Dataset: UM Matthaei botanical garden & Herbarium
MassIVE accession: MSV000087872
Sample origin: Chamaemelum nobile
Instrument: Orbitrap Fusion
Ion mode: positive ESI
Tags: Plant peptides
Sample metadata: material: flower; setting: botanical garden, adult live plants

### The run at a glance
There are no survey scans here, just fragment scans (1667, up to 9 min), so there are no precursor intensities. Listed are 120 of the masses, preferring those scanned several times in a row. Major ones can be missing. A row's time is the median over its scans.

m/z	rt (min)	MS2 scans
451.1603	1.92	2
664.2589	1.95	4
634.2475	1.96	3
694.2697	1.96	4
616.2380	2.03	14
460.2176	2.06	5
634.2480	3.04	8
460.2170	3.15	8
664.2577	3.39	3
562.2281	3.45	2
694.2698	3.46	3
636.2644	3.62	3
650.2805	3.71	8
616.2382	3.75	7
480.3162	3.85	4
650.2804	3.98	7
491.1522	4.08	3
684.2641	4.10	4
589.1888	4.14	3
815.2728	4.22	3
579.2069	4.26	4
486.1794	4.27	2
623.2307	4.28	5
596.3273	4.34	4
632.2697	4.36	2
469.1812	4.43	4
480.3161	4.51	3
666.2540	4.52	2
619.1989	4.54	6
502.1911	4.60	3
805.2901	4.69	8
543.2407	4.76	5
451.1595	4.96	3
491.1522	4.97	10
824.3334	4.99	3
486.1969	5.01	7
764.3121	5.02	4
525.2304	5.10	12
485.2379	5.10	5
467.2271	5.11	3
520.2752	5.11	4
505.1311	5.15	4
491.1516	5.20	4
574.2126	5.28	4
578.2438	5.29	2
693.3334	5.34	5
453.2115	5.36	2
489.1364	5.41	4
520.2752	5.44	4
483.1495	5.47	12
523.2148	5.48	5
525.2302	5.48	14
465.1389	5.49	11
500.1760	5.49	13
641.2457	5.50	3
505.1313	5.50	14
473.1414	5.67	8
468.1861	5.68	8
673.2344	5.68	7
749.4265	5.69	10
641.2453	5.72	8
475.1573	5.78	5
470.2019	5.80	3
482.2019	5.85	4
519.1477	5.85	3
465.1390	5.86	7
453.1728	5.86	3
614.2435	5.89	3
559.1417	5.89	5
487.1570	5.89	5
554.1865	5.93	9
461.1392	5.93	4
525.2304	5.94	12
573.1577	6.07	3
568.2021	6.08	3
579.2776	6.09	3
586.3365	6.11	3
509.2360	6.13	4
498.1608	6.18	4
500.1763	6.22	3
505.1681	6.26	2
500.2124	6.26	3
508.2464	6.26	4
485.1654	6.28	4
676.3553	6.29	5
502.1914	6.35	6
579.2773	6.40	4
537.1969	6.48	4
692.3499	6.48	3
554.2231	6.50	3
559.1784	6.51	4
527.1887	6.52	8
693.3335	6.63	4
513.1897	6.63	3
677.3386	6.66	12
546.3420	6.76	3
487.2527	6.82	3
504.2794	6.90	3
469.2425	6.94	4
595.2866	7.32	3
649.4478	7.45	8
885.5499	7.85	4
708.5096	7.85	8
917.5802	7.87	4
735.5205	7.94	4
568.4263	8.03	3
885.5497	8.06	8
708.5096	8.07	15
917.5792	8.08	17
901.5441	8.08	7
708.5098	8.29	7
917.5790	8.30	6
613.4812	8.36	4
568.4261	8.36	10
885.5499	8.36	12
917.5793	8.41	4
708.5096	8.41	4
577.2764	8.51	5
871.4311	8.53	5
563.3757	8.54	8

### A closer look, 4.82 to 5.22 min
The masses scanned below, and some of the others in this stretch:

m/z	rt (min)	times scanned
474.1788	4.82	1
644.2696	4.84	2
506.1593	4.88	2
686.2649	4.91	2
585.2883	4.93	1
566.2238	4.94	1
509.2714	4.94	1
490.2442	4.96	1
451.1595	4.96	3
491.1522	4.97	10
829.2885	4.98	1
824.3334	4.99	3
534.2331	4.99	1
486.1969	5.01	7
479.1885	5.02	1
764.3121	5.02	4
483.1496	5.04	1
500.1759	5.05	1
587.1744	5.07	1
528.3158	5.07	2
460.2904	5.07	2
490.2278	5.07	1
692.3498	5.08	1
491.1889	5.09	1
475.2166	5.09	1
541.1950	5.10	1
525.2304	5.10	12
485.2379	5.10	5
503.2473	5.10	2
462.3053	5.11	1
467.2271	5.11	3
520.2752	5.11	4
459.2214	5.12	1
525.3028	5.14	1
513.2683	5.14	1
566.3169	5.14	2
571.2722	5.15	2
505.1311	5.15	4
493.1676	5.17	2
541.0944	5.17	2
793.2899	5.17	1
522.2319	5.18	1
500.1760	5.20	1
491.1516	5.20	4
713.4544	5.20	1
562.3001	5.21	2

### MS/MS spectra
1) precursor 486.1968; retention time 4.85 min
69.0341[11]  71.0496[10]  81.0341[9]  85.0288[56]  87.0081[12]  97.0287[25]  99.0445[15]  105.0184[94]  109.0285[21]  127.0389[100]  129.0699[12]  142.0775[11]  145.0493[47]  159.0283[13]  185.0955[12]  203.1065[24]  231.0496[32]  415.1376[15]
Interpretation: Ion C22H32NO11+, likely [M+NH4]+ of C22H28O11; structure open.
Peak formulas, by exact mass: 69.0341 = C4H5O+ | 71.0496 = C4H7O+ | 81.0341 = C5H5O+ | 85.0288 = C4H5O2+ | 87.0081 = C3H3O3+ | 97.0287 = C5H5O2+ | 99.0445 = C5H7O2+ | 105.0184 = C3H5O4+ | 109.0285 = C6H5O2+ | 127.0389 = C6H7O3+ | 129.0699 = C10H9+ | 142.0775 = C11H10+• | 145.0493 = C6H9O4+ | 159.0283 = C6H7O5+ | 185.0955 = C13H13O+ | 203.1065 = C13H15O2+ | 231.0496 = C9H11O7+ | 415.1376 = C22H23O8+

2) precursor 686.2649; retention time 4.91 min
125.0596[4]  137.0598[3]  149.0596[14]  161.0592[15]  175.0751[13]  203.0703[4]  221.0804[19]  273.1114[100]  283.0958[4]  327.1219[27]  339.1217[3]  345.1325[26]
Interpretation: Ion C31H44NO16+, likely [M+NH4]+ of C31H40O16; structure open. Likely class: 2-arylbenzofuran flavonoids.
Candidates for C31H40O16 [M+NH4]+, with the chance of each: COc1cc(C2Oc3c(OC4OC(CO)C(O)C(O)C4O)cc(CCC=O)cc3C2CO)ccc1OC1OC(CO)C(O)C(O)C1O (in silico): 0.07 | COc1cc(C2Oc3c(OC)cc(C=COC4OC(CO)C(O)C(O)C4O)cc3C2CO)ccc1OC1OC(CO)C(O)C(O)C1O: 0.06 | not listed: 0.87
Peak formulas, by exact mass: 125.0596 = C7H9O2+ | 149.0596 = C9H9O2+ | 161.0592 = C10H9O2+ | 175.0751 = C11H11O2+ | 203.0703 = C12H11O3+ | 221.0804 = C12H13O4+ | 273.1114 = C16H17O4+ | 327.1219 = C19H19O5+ | 345.1325 = C19H21O6+

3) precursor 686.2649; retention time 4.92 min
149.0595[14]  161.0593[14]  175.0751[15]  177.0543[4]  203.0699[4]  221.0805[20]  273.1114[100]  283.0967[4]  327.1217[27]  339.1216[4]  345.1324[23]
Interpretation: Ion C31H44NO16+, likely [M+NH4]+ of C31H40O16; structure open. Likely class: 2-arylbenzofuran flavonoids.
Candidates for C31H40O16 [M+NH4]+, with the chance of each: COc1cc(C2Oc3c(OC4OC(CO)C(O)C(O)C4O)cc(CCC=O)cc3C2CO)ccc1OC1OC(CO)C(O)C(O)C1O (in silico): 0.07 | COc1cc(C2Oc3c(OC)cc(C=COC4OC(CO)C(O)C(O)C4O)cc3C2CO)ccc1OC1OC(CO)C(O)C(O)C1O: 0.06 | not listed: 0.87
Peak formulas, by exact mass: 149.0595 = C9H9O2+ | 161.0593 = C10H9O2+ | 175.0751 = C11H11O2+ | 221.0805 = C12H13O4+ | 273.1114 = C16H17O4+ | 327.1217 = C19H19O5+ | 345.1324 = C19H21O6+

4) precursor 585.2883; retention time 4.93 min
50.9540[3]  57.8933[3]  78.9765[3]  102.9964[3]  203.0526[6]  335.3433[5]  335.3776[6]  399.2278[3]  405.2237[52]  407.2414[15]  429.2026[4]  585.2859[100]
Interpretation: Ion C27H46NaO12+, likely [M+Na]+ of C27H46O12; structure open. Likely class: Prenol lipids. This scan alone may not settle the call.
Peak formulas, by exact mass: 203.0526 = C6H12NaO6+ | 405.2237 = C21H34NaO6+ | 585.2859 = C27H46NaO12+ (precursor)

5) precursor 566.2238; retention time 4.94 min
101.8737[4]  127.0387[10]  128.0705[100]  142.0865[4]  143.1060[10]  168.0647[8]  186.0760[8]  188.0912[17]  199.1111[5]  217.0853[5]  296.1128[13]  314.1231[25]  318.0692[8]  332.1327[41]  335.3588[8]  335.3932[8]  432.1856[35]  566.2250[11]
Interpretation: Best ion formula, uncertain: C27H36NO12+. This scan alone may not settle the call.
Peak formulas, by exact mass: 127.0387 = C6H7O3+ | 143.1060 = C8H15O2+ | 186.0760 = C8H12NO4+ | 188.0912 = C8H14NO4+ | 199.1111 = C14H15O+ | 217.0853 = C13H13O3+ | 296.1128 = C14H18NO6+ | 314.1231 = C14H20NO7+ | 332.1327 = C14H22NO8+ | 432.1856 = C19H30NO10+ | 566.2250 = C27H36NO12+ (precursor)

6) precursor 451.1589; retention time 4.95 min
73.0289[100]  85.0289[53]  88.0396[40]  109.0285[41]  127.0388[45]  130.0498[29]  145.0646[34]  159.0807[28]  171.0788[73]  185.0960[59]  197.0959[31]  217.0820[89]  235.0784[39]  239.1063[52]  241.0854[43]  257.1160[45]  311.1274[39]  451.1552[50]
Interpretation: Fragments with one fitting formula: 130.0498 C5H8NO3+, 109.0285 C6H5O2+, 88.0396 C3H6NO2+, 85.0289 C4H5O2+, 73.0289 C3H5O2+. Formula candidates: C21H22F3N4O4+ 0.12.

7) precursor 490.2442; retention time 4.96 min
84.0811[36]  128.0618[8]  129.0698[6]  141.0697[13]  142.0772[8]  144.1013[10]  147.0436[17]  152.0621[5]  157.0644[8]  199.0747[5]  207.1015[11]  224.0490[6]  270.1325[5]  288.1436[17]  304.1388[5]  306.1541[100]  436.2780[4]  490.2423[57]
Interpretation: Formula candidates: C26H36NO8+ 0.79. Under C26H36NO8+: fragment formulas: 306.1541 C13H24NO7+, 304.1388 C13H22NO7+, 288.1436 C13H22NO6+, 270.1325 C13H20NO5+, 207.1015 C12H15O3+, 199.0747 C13H11O2+, 157.0644 C11H9O+, 147.0436 C9H7O2+, 141.0697 C11H9+, 129.0698 C10H9+.

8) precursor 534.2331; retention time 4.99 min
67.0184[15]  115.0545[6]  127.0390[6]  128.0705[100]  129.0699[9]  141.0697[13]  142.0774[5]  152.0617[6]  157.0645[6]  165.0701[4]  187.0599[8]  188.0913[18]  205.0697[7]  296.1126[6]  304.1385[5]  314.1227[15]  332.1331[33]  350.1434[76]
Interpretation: Formula candidates: C27H36NO10+ 0.75. Under C27H36NO10+: peaks explained: 350.1434 C14H24NO9+, 332.1331 C14H22NO8+, 314.1227 C14H20NO7+, 304.1385 C13H22NO7+, 296.1126 C14H18NO6+, 188.0913 C8H14NO4+, 187.0599 C8H11O5+, 165.0701 C13H9+, 157.0645 C11H9O+, 141.0697 C11H9+, 129.0699 C10H9+, 127.0390 C6H7O3+, 115.0545 C9H7+, 67.0184 C4H3O+.

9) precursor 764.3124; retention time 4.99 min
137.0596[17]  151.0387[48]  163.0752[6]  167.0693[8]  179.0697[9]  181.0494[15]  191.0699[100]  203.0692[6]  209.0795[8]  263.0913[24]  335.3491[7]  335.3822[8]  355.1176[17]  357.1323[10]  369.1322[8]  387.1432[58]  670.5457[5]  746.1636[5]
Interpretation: [M+NH4]+ of C37H46O16; a weak lead is COc1cc(C2OC(c3cc(OC)c(OC(CO)C(O)c4ccc(OC5OC(CO)C(O)C(O)C5O)c(OC)c4)c(OC)c3)C3COCC23)ccc1O or something close to it. Likely class: Lignan glycosides.
Peak formulas, by exact mass: 137.0596 = C8H9O2+ | 151.0387 = C8H7O3+ | 163.0752 = C10H11O2+ | 179.0697 = C10H11O3+ | 181.0494 = C9H9O4+ | 191.0699 = C11H11O3+ | 263.0913 = C14H15O5+ | 355.1176 = C20H19O6+ | 357.1323 = C20H21O6+ | 369.1322 = C21H21O6+ | 387.1432 = C21H23O7+

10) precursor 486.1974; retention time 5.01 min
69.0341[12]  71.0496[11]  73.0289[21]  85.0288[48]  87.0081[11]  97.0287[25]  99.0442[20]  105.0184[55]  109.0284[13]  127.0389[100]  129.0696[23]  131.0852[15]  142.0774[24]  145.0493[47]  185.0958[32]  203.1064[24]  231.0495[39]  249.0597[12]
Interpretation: Ion C22H32NO11+, likely [M+NH4]+ of C22H28O11; structure open.
Peak formulas, by exact mass: 69.0341 = C4H5O+ | 71.0496 = C4H7O+ | 73.0289 = C3H5O2+ | 85.0288 = C4H5O2+ | 87.0081 = C3H3O3+ | 97.0287 = C5H5O2+ | 99.0442 = C5H7O2+ | 105.0184 = C3H5O4+ | 109.0284 = C6H5O2+ | 127.0389 = C6H7O3+ | 129.0696 = C10H9+ | 131.0852 = C10H11+ | 142.0774 = C11H10+• | 145.0493 = C6H9O4+ | 185.0958 = C13H13O+ | 203.1064 = C13H15O2+ | 231.0495 = C9H11O7+ | 249.0597 = C9H13O8+

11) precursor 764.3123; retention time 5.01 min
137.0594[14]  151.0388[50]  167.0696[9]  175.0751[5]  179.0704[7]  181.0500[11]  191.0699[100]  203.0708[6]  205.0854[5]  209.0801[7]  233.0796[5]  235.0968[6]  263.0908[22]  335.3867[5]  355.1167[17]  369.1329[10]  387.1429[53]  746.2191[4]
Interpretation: [M+NH4]+ of C37H46O16; a weak lead is COc1cc(C2OC(c3cc(OC)c(OC(CO)C(O)c4ccc(OC5OC(CO)C(O)C(O)C5O)c(OC)c4)c(OC)c3)C3COCC23)ccc1O or something close to it. Likely class: Lignan glycosides.
Peak formulas, by exact mass: 137.0594 = C8H9O2+ | 151.0388 = C8H7O3+ | 167.0696 = C9H11O3+ | 175.0751 = C11H11O2+ | 179.0704 = C10H11O3+ | 181.0500 = C9H9O4+ | 191.0699 = C11H11O3+ | 203.0708 = C12H11O3+ | 205.0854 = C12H13O3+ | 209.0801 = C11H13O4+ | 235.0968 = C13H15O4+ | 263.0908 = C14H15O5+ | 355.1167 = C20H19O6+ | 369.1329 = C21H21O6+ | 387.1429 = C21H23O7+

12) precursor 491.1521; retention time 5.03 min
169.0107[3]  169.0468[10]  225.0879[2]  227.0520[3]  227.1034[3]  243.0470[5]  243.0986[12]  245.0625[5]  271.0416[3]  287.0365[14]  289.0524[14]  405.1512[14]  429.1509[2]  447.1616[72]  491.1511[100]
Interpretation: Elutes with scan 1, and the two masses fit one molecule, C22H28O11, as [M+NH4]+ there and [M+Na]+ here. That would make the ion C22H28NaO11+.
Peak formulas, by exact mass: 169.0468 = C6H10NaO4+ | 227.0520 = C8H12NaO6+ | 243.0470 = C8H12NaO7+ | 243.0986 = C13H16NaO3+ | 245.0625 = C8H14NaO7+ | 287.0365 = C9H12NaO9+ | 289.0524 = C9H14NaO9+ | 405.1512 = C19H26NaO8+ (C3H2O3 lost) | 447.1616 = C21H28NaO9+ (CO2 lost) | 491.1511 = C22H28NaO11+ (precursor)

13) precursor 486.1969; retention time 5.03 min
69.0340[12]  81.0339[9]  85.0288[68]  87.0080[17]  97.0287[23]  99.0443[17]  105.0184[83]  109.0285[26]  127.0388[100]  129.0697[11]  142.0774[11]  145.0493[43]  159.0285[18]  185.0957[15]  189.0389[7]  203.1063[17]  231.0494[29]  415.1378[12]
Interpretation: Ion C22H32NO11+, likely [M+NH4]+ of C22H28O11; structure open.
Peak formulas, by exact mass: 69.0340 = C4H5O+ | 81.0339 = C5H5O+ | 85.0288 = C4H5O2+ | 87.0080 = C3H3O3+ | 97.0287 = C5H5O2+ | 99.0443 = C5H7O2+ | 105.0184 = C3H5O4+ | 109.0285 = C6H5O2+ | 127.0388 = C6H7O3+ | 129.0697 = C10H9+ | 142.0774 = C11H10+• | 145.0493 = C6H9O4+ | 159.0285 = C6H7O5+ | 185.0957 = C13H13O+ | 189.0389 = C7H9O6+ | 203.1063 = C13H15O2+ | 231.0494 = C9H11O7+ | 415.1378 = C22H23O8+

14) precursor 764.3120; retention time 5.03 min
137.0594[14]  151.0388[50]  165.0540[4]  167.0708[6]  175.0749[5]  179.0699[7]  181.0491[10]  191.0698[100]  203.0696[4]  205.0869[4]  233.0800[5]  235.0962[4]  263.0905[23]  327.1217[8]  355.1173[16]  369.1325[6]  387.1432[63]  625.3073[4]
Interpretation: [M+NH4]+ of C37H46O16; a weak lead is COc1cc(C2OC(c3cc(OC)c(OC(CO)C(O)c4ccc(OC5OC(CO)C(O)C(O)C5O)c(OC)c4)c(OC)c3)C3COCC23)ccc1O or something close to it. Likely class: Lignan glycosides.
Peak formulas, by exact mass: 137.0594 = C8H9O2+ | 151.0388 = C8H7O3+ | 167.0708 = C9H11O3+ | 175.0749 = C11H11O2+ | 179.0699 = C10H11O3+ | 181.0491 = C9H9O4+ | 191.0698 = C11H11O3+ | 203.0696 = C12H11O3+ | 205.0869 = C12H13O3+ | 233.0800 = C13H13O4+ | 235.0962 = C13H15O4+ | 263.0905 = C14H15O5+ | 327.1217 = C19H19O5+ | 355.1173 = C20H19O6+ | 369.1325 = C21H21O6+ | 387.1432 = C21H23O7+

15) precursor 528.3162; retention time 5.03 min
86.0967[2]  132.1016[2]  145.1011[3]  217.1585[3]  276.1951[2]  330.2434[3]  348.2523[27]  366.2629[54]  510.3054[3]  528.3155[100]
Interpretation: Ion C27H46NO9+, likely [M+H]+ of C27H45NO9; structure open.
Peak formulas, by exact mass: 86.0967 = C5H12N+ | 132.1016 = C6H14NO2+ | 145.1011 = C11H13+ | 217.1585 = C15H21O+ | 330.2434 = C21H32NO2+ | 348.2523 = C21H34NO3+ | 366.2629 = C21H36NO4+ | 510.3054 = C27H44NO8+ (H2O lost) | 528.3155 = C27H46NO9+ (precursor)

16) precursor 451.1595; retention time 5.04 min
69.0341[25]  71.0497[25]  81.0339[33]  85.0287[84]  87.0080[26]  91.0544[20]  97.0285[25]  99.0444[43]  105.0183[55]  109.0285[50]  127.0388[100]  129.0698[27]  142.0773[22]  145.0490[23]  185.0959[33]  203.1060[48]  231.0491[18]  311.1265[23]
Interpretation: Best ion formula, uncertain: C22H27O10+.
Peak formulas, by exact mass: 69.0341 = C4H5O+ | 71.0497 = C4H7O+ | 81.0339 = C5H5O+ | 85.0287 = C4H5O2+ | 87.0080 = C3H3O3+ | 91.0544 = C7H7+ | 97.0285 = C5H5O2+ | 99.0444 = C5H7O2+ | 105.0183 = C3H5O4+ | 109.0285 = C6H5O2+ | 127.0388 = C6H7O3+ | 129.0698 = C10H9+ | 142.0773 = C11H10+• | 145.0490 = C6H9O4+ | 185.0959 = C13H13O+ | 203.1060 = C13H15O2+ | 231.0491 = C9H11O7+ | 311.1265 = C19H19O4+

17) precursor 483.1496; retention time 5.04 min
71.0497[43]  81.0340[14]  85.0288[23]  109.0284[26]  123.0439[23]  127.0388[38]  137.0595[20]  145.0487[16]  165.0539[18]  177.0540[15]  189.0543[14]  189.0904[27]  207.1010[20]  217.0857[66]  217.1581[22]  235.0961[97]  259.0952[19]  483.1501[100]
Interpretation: Ion C22H27O12+, likely [M+H]+ of C22H26O12; structure open.
Peak formulas, by exact mass: 71.0497 = C4H7O+ | 81.0340 = C5H5O+ | 85.0288 = C4H5O2+ | 109.0284 = C6H5O2+ | 123.0439 = C7H7O2+ | 127.0388 = C6H7O3+ | 137.0595 = C8H9O2+ | 145.0487 = C6H9O4+ | 165.0539 = C9H9O3+ | 177.0540 = C10H9O3+ | 189.0543 = C11H9O3+ | 189.0904 = C12H13O2+ | 207.1010 = C12H15O3+ | 217.0857 = C13H13O3+ | 217.1581 = C15H21O+ | 235.0961 = C13H15O4+ | 483.1501 = C22H27O12+ (precursor)

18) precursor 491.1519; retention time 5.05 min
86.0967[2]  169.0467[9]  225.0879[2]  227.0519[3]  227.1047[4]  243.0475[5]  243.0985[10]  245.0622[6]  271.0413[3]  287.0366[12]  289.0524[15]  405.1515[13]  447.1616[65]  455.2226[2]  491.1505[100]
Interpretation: Comes out with scan 1, and together they fit one molecule, C22H28O11, as [M+NH4]+ there and [M+Na]+ here. The ion is then C22H28NaO11+.
Peak formulas, by exact mass: 169.0467 = C6H10NaO4+ | 227.1047 = C13H16NaO2+ | 243.0475 = C8H12NaO7+ | 243.0985 = C13H16NaO3+ | 245.0622 = C8H14NaO7+ | 271.0413 = C9H12NaO8+ | 287.0366 = C9H12NaO9+ | 289.0524 = C9H14NaO9+ | 405.1515 = C19H26NaO8+ (C3H2O3 lost) | 447.1616 = C21H28NaO9+ (CO2 lost) | 491.1505 = C22H28NaO11+ (precursor)

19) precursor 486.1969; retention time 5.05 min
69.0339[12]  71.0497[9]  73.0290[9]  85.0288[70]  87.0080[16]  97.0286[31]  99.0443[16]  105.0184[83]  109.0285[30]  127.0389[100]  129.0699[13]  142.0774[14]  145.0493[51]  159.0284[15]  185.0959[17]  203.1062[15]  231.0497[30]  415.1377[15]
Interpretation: Ion C22H32NO11+, likely [M+NH4]+ of C22H28O11; structure open.
Peak formulas, by exact mass: 69.0339 = C4H5O+ | 71.0497 = C4H7O+ | 73.0290 = C3H5O2+ | 85.0288 = C4H5O2+ | 87.0080 = C3H3O3+ | 97.0286 = C5H5O2+ | 99.0443 = C5H7O2+ | 105.0184 = C3H5O4+ | 109.0285 = C6H5O2+ | 127.0389 = C6H7O3+ | 129.0699 = C10H9+ | 142.0774 = C11H10+• | 145.0493 = C6H9O4+ | 159.0284 = C6H7O5+ | 185.0959 = C13H13O+ | 203.1062 = C13H15O2+ | 231.0497 = C9H11O7+ | 415.1377 = C22H23O8+

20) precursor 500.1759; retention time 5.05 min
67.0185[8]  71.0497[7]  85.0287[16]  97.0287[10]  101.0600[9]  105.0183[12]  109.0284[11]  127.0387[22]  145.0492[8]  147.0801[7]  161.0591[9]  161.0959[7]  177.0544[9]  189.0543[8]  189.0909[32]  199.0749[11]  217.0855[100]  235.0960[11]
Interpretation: Elutes with scan 17, and together they fit one molecule, C22H26O12, as [M+H]+ there and [M+NH4]+ here. That would make the ion C22H30NO12+.
Peak formulas, by exact mass: 67.0185 = C4H3O+ | 71.0497 = C4H7O+ | 85.0287 = C4H5O2+ | 97.0287 = C5H5O2+ | 101.0600 = C5H9O2+ | 105.0183 = C3H5O4+ | 109.0284 = C6H5O2+ | 127.0387 = C6H7O3+ | 145.0492 = C6H9O4+ | 147.0801 = C10H11O+ | 161.0591 = C10H9O2+ | 161.0959 = C11H13O+ | 177.0544 = C10H9O3+ | 189.0543 = C11H9O3+ | 189.0909 = C12H13O2+ | 199.0749 = C13H11O2+ | 217.0855 = C13H13O3+ | 235.0960 = C13H15O4+

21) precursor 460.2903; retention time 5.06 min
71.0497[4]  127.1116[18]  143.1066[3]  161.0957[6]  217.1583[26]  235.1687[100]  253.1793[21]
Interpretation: Ion C23H42NO8+, likely [M+NH4]+ of C23H38O8; structure open.
Peak formulas, by exact mass: 71.0497 = C4H7O+ | 127.1116 = C8H15O+ | 161.0957 = C11H13O+ | 217.1583 = C15H21O+ | 235.1687 = C15H23O2+ | 253.1793 = C15H25O3+

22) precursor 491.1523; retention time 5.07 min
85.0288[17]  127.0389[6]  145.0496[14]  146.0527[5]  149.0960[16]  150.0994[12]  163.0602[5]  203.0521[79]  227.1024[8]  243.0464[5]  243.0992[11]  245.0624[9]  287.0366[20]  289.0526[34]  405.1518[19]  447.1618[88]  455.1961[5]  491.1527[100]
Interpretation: This mass peaks at the same time as that of scan 1, and together they fit one molecule, C22H28O11, as [M+NH4]+ there and [M+Na]+ here. That would make the ion C22H28NaO11+.
Peak formulas, by exact mass: 85.0288 = C4H5O2+ | 127.0389 = C6H7O3+ | 145.0496 = C6H9O4+ | 149.0960 = C10H13O+ | 163.0602 = C6H11O5+ | 203.0521 = C6H12NaO6+ | 243.0992 = C13H16NaO3+ | 245.0624 = C8H14NaO7+ | 287.0366 = C9H12NaO9+ | 289.0526 = C9H14NaO9+ | 405.1518 = C19H26NaO8+ (C3H2O3 lost) | 447.1618 = C21H28NaO9+ (CO2 lost) | 491.1527 = C22H28NaO11+ (precursor)

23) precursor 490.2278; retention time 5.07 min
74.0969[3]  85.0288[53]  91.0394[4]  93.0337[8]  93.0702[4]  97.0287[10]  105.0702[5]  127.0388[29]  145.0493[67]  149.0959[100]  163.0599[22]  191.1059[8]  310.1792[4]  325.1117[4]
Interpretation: Level 3: related to the [M+NH4]+ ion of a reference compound, C=CCc1ccc(OC2OC(COC3OC(CO)C(O)C(O)C3O)C(O)C(O)C2O)c(O)c1, with +CH2 -O (-1.9793 Da). (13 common, 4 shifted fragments) So [M+NH4]+ of C22H32O11. The formula is firmer than the structure.
Peak formulas, by exact mass: 85.0288 = C4H5O2+ | 91.0394 = C3H7O3+ | 97.0287 = C5H5O2+ | 105.0702 = C8H9+ | 127.0388 = C6H7O3+ | 145.0493 = C6H9O4+ | 149.0959 = C10H13O+ | 163.0599 = C6H11O5+ | 325.1117 = C12H21O10+

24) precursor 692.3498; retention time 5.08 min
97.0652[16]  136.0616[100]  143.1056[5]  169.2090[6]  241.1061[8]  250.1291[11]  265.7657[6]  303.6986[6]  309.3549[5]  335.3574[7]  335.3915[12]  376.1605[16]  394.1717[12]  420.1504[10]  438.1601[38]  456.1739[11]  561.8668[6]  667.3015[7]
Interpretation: The ion is C32H54NO15+. This scan alone may not settle the call.
Peak formulas, by exact mass: 97.0652 = C6H9O+ | 241.1061 = C12H17O5+ | 250.1291 = C10H20NO6+ | 376.1605 = C16H26NO9+ | 394.1717 = C16H28NO10+ | 420.1504 = C17H26NO11+ | 438.1601 = C17H28NO12+ | 456.1739 = C17H30NO13+

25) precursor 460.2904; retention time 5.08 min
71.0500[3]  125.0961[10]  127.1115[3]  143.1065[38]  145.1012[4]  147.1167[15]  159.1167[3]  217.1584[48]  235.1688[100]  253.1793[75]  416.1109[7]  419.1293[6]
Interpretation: Ion C23H42NO8+, likely [M+NH4]+ of C23H38O8; structure open.
Peak formulas, by exact mass: 125.0961 = C8H13O+ | 143.1065 = C8H15O2+ | 147.1167 = C11H15+ | 217.1584 = C15H21O+ | 235.1688 = C15H23O2+ | 253.1793 = C15H25O3+

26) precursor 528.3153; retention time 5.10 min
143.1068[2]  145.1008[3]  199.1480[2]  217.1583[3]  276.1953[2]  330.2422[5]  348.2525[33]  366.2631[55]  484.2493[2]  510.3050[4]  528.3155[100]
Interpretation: Ion C27H46NO9+, likely [M+H]+ of C27H45NO9; structure open.
Peak formulas, by exact mass: 145.1008 = C11H13+ | 199.1480 = C15H19+ | 217.1583 = C15H21O+ | 330.2422 = C21H32NO2+ | 348.2525 = C21H34NO3+ | 366.2631 = C21H36NO4+ | 510.3050 = C27H44NO8+ (H2O lost) | 528.3155 = C27H46NO9+ (precursor)

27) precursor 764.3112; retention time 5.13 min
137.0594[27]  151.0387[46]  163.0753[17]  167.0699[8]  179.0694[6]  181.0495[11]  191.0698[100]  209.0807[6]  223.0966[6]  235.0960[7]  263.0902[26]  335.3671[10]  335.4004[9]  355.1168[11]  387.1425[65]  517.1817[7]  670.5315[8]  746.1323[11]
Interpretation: [M+NH4]+ of C37H46O16; a weak lead is COc1cc(C2OC(c3cc(OC)c(OC(CO)C(O)c4ccc(OC5OC(CO)C(O)C(O)C5O)c(OC)c4)c(OC)c3)C3COCC23)ccc1O or something close to it. Likely class: Lignan glycosides.
Peak formulas, by exact mass: 137.0594 = C8H9O2+ | 151.0387 = C8H7O3+ | 163.0753 = C10H11O2+ | 167.0699 = C9H11O3+ | 181.0495 = C9H9O4+ | 191.0698 = C11H11O3+ | 209.0807 = C11H13O4+ | 223.0966 = C12H15O4+ | 235.0960 = C13H15O4+ | 355.1168 = C20H19O6+ | 387.1425 = C21H23O7+

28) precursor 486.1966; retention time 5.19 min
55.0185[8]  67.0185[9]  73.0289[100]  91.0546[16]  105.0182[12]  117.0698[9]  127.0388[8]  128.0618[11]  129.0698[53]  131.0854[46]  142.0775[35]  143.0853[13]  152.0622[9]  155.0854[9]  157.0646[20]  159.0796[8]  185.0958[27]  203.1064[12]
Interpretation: Ion C22H32NO11+, likely [M+NH4]+ of C22H28O11; structure open.
Peak formulas, by exact mass: 55.0185 = C3H3O+ | 67.0185 = C4H3O+ | 73.0289 = C3H5O2+ | 91.0546 = C7H7+ | 105.0182 = C3H5O4+ | 117.0698 = C9H9+ | 127.0388 = C6H7O3+ | 128.0618 = C10H8+• | 129.0698 = C10H9+ | 131.0854 = C10H11+ | 142.0775 = C11H10+• | 143.0853 = C11H11+ | 155.0854 = C12H11+ | 157.0646 = C11H9O+ | 159.0796 = C11H11O+ | 185.0958 = C13H13O+ | 203.1064 = C13H15O2+

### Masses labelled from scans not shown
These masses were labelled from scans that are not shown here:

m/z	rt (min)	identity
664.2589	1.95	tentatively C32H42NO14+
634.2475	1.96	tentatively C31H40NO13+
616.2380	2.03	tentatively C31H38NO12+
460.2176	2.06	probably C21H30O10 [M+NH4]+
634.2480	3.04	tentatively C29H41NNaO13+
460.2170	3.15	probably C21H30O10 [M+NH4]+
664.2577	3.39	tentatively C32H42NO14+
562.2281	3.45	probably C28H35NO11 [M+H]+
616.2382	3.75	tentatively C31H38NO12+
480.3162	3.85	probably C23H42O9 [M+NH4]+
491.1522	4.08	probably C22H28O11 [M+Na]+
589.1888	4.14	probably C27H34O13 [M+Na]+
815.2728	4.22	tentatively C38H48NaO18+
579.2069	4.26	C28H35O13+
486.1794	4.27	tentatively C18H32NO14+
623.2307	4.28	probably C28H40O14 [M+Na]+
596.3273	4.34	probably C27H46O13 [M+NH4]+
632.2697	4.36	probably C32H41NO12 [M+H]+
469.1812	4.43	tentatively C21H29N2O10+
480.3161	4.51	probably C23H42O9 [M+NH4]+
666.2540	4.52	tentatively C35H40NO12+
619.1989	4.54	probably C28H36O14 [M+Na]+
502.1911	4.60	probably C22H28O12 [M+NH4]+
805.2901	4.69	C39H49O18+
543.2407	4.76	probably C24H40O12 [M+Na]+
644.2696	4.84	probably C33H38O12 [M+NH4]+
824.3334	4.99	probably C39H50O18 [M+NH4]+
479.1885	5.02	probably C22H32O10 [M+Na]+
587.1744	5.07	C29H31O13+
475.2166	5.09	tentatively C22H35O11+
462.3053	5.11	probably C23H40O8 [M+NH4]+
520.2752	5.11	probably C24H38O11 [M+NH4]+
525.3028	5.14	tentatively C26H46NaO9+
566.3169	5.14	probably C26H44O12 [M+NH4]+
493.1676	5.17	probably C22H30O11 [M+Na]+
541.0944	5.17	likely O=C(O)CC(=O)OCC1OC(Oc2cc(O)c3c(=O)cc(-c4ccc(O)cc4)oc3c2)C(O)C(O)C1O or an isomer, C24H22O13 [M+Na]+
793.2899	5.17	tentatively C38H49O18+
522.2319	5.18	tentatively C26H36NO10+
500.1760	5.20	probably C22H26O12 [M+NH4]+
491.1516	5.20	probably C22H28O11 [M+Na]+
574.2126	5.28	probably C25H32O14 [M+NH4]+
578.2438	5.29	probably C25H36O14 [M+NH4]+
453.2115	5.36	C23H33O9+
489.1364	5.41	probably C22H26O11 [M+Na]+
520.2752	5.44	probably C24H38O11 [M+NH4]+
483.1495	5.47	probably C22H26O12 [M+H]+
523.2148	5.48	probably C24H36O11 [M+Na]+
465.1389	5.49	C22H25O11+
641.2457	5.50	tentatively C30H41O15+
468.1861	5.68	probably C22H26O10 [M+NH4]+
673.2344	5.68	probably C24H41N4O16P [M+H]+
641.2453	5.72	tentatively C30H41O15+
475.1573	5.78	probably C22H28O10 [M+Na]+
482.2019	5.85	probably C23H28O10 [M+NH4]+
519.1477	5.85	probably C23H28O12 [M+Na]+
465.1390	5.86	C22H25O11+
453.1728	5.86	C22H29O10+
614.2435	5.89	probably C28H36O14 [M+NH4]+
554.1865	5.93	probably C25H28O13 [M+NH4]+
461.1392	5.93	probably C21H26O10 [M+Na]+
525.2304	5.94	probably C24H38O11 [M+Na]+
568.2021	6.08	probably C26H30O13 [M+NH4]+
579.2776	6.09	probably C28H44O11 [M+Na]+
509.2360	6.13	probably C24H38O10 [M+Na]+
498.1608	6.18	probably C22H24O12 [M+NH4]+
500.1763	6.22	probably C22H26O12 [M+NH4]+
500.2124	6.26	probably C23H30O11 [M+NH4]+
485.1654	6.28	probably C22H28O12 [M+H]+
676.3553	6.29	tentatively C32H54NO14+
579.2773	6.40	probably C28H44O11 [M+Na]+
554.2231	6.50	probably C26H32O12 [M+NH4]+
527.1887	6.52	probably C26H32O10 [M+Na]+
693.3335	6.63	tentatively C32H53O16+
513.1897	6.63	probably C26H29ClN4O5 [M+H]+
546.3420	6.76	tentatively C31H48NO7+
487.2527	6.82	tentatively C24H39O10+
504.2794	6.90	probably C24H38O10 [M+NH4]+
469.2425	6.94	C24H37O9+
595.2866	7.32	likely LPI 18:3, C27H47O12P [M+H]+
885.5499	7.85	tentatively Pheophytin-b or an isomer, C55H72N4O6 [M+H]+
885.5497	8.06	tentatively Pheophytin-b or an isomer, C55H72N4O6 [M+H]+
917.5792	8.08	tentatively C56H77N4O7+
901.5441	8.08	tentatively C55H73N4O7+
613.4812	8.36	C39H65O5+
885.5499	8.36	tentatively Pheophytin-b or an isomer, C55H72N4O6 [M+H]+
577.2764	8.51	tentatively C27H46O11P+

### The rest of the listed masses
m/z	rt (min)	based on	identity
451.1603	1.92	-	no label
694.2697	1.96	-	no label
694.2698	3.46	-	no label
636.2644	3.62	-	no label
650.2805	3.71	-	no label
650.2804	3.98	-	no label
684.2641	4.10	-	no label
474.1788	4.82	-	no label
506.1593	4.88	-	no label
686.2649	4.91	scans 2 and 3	probably C31H40O16 [M+NH4]+
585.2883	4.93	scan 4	probably C27H46O12 [M+Na]+
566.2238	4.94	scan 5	tentatively C27H36NO12+
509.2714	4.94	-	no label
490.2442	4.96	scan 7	no label
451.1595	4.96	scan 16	tentatively C22H27O10+
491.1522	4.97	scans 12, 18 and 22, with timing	probably [M+Na]+ of the molecule that gives 486.1969 (C22H28O11)
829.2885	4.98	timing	probably [M+Na]+ of the molecule that gives 824.3334 (C39H50O18)
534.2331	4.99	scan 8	no label
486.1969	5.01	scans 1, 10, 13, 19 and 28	probably C22H28O11 [M+NH4]+
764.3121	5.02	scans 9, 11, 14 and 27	tentatively COc1cc(C2OC(c3cc(OC)c(OC(CO)C(O)c4ccc(OC5OC(CO)C(O)C(O)C5O)c(OC)c4)c(OC)c3)C3COCC23)ccc1O or an isomer, C37H46O16 [M+NH4]+
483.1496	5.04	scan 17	probably C22H26O12 [M+H]+
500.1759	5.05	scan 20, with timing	probably [M+NH4]+ of the molecule that gives 483.1496 (C22H26O12)
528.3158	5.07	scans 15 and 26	probably C27H45NO9 [M+H]+
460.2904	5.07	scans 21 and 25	probably C23H38O8 [M+NH4]+
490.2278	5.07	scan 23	probably C22H32O11 [M+NH4]+
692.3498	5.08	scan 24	probably C32H54NO15+
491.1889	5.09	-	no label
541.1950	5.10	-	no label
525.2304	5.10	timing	probably [M+Na]+ of the molecule that gives 520.2752 (C24H38O11)
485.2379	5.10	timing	probably [M+H-H2O]+ of the molecule that gives 520.2752 (C24H38O11)
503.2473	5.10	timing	probably [M+H]+ of the molecule that gives 520.2752 (C24H38O11)
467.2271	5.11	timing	probably [M+H-2H2O]+ of the molecule that gives 520.2752 (C24H38O11)
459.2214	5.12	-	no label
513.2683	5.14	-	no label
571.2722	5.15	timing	probably [M+Na]+ of the molecule that gives 566.3169 (C26H44O12)
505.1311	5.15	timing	probably [M+Na]+ of the molecule that gives 500.1760 (C22H26O12)
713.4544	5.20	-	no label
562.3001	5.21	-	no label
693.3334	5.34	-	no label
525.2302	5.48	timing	probably [M+Na]+ of the molecule that gives 520.2752 (C24H38O11)
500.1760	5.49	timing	probably [M+NH4]+ of the molecule that gives 483.1495 (C22H26O12)
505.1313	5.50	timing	probably [M+Na]+ of the molecule that gives 483.1495 (C22H26O12)
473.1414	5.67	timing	probably [M+Na]+ of the molecule that gives 468.1861 (C22H26O10)
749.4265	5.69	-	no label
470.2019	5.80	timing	probably [M+NH4]+ of the molecule that gives 475.1573 (C22H28O10)
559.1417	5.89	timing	probably [M+Na]+ of the molecule that gives 554.1865 (C25H28O13)
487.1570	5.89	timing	probably [M+Na]+ of the molecule that gives 482.2019 (C23H28O10)
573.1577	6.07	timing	probably [M+Na]+ of the molecule that gives 568.2021 (C26H30O13)
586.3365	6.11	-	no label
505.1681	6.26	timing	probably [M+Na]+ of the molecule that gives 500.2124 (C23H30O11)
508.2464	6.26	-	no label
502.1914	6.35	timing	probably [M+NH4]+ of the molecule that gives 485.1654 (C22H28O12)
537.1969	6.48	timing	probably [M+H]+ of the molecule that gives 554.2231 (C26H32O12)
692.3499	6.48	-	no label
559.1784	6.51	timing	probably [M+Na]+ of the molecule that gives 554.2231 (C26H32O12)
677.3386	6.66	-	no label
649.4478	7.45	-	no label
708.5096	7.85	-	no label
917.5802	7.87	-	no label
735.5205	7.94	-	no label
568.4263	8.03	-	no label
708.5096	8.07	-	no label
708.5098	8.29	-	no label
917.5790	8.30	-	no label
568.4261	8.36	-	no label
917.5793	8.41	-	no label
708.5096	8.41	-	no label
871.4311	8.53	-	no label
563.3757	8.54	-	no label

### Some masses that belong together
- At 4.99 min, 2 masses probably come from one molecule, C39H50O18: 824.3334 [M+NH4]+ and 829.2885 [M+Na]+.
- At 5.01 min, 2 masses probably come from one molecule, C22H28O11: 486.1969 [M+NH4]+ and 491.1522 [M+Na]+.
- At 5.04 min, 2 masses probably come from one molecule, C22H26O12: 483.1496 [M+H]+ and 500.1759 [M+NH4]+.
- At 5.11 min, 5 masses probably come from one molecule, C24H38O11: 520.2752 [M+NH4]+, 503.2473 [M+H]+, 525.2304 [M+Na]+, 485.2379 [M+H-H2O]+ and 467.2271 [M+H-2H2O]+.
- At 5.14 min, 2 masses probably come from one molecule, C26H44O12: 566.3169 [M+NH4]+ and 571.2722 [M+Na]+.
- At 5.20 min, 2 masses probably come from one molecule, C22H26O12: 500.1760 [M+NH4]+ and 505.1311 [M+Na]+.
- At 5.44 min, 2 masses probably come from one molecule, C24H38O11: 520.2752 [M+NH4]+ and 525.2302 [M+Na]+.
- At 5.47 min, 3 masses probably come from one molecule, C22H26O12: 483.1495 [M+H]+, 505.1313 [M+Na]+ and 500.1760 [M+NH4]+.
- At 5.68 min, 2 masses probably come from one molecule, C22H26O10: 468.1861 [M+NH4]+ and 473.1414 [M+Na]+.
- At 5.78 min, 2 masses probably come from one molecule, C22H28O10: 475.1573 [M+Na]+ and 470.2019 [M+NH4]+.
- At 5.85 min, 2 masses probably come from one molecule, C23H28O10: 482.2019 [M+NH4]+ and 487.1570 [M+Na]+.
- At 5.93 min, 2 masses probably come from one molecule, C25H28O13: 554.1865 [M+NH4]+ and 559.1417 [M+Na]+.
- At 6.08 min, 2 masses probably come from one molecule, C26H30O13: 568.2021 [M+NH4]+ and 573.1577 [M+Na]+.
- At 6.26 min, 2 masses probably come from one molecule, C23H30O11: 500.2124 [M+NH4]+ and 505.1681 [M+Na]+.
- At 6.28 min, 2 masses probably come from one molecule, C22H28O12: 485.1654 [M+H]+ and 502.1914 [M+NH4]+.
- At 6.50 min, 3 masses probably come from one molecule, C26H32O12: 554.2231 [M+NH4]+, 537.1969 [M+H]+ and 559.1784 [M+Na]+.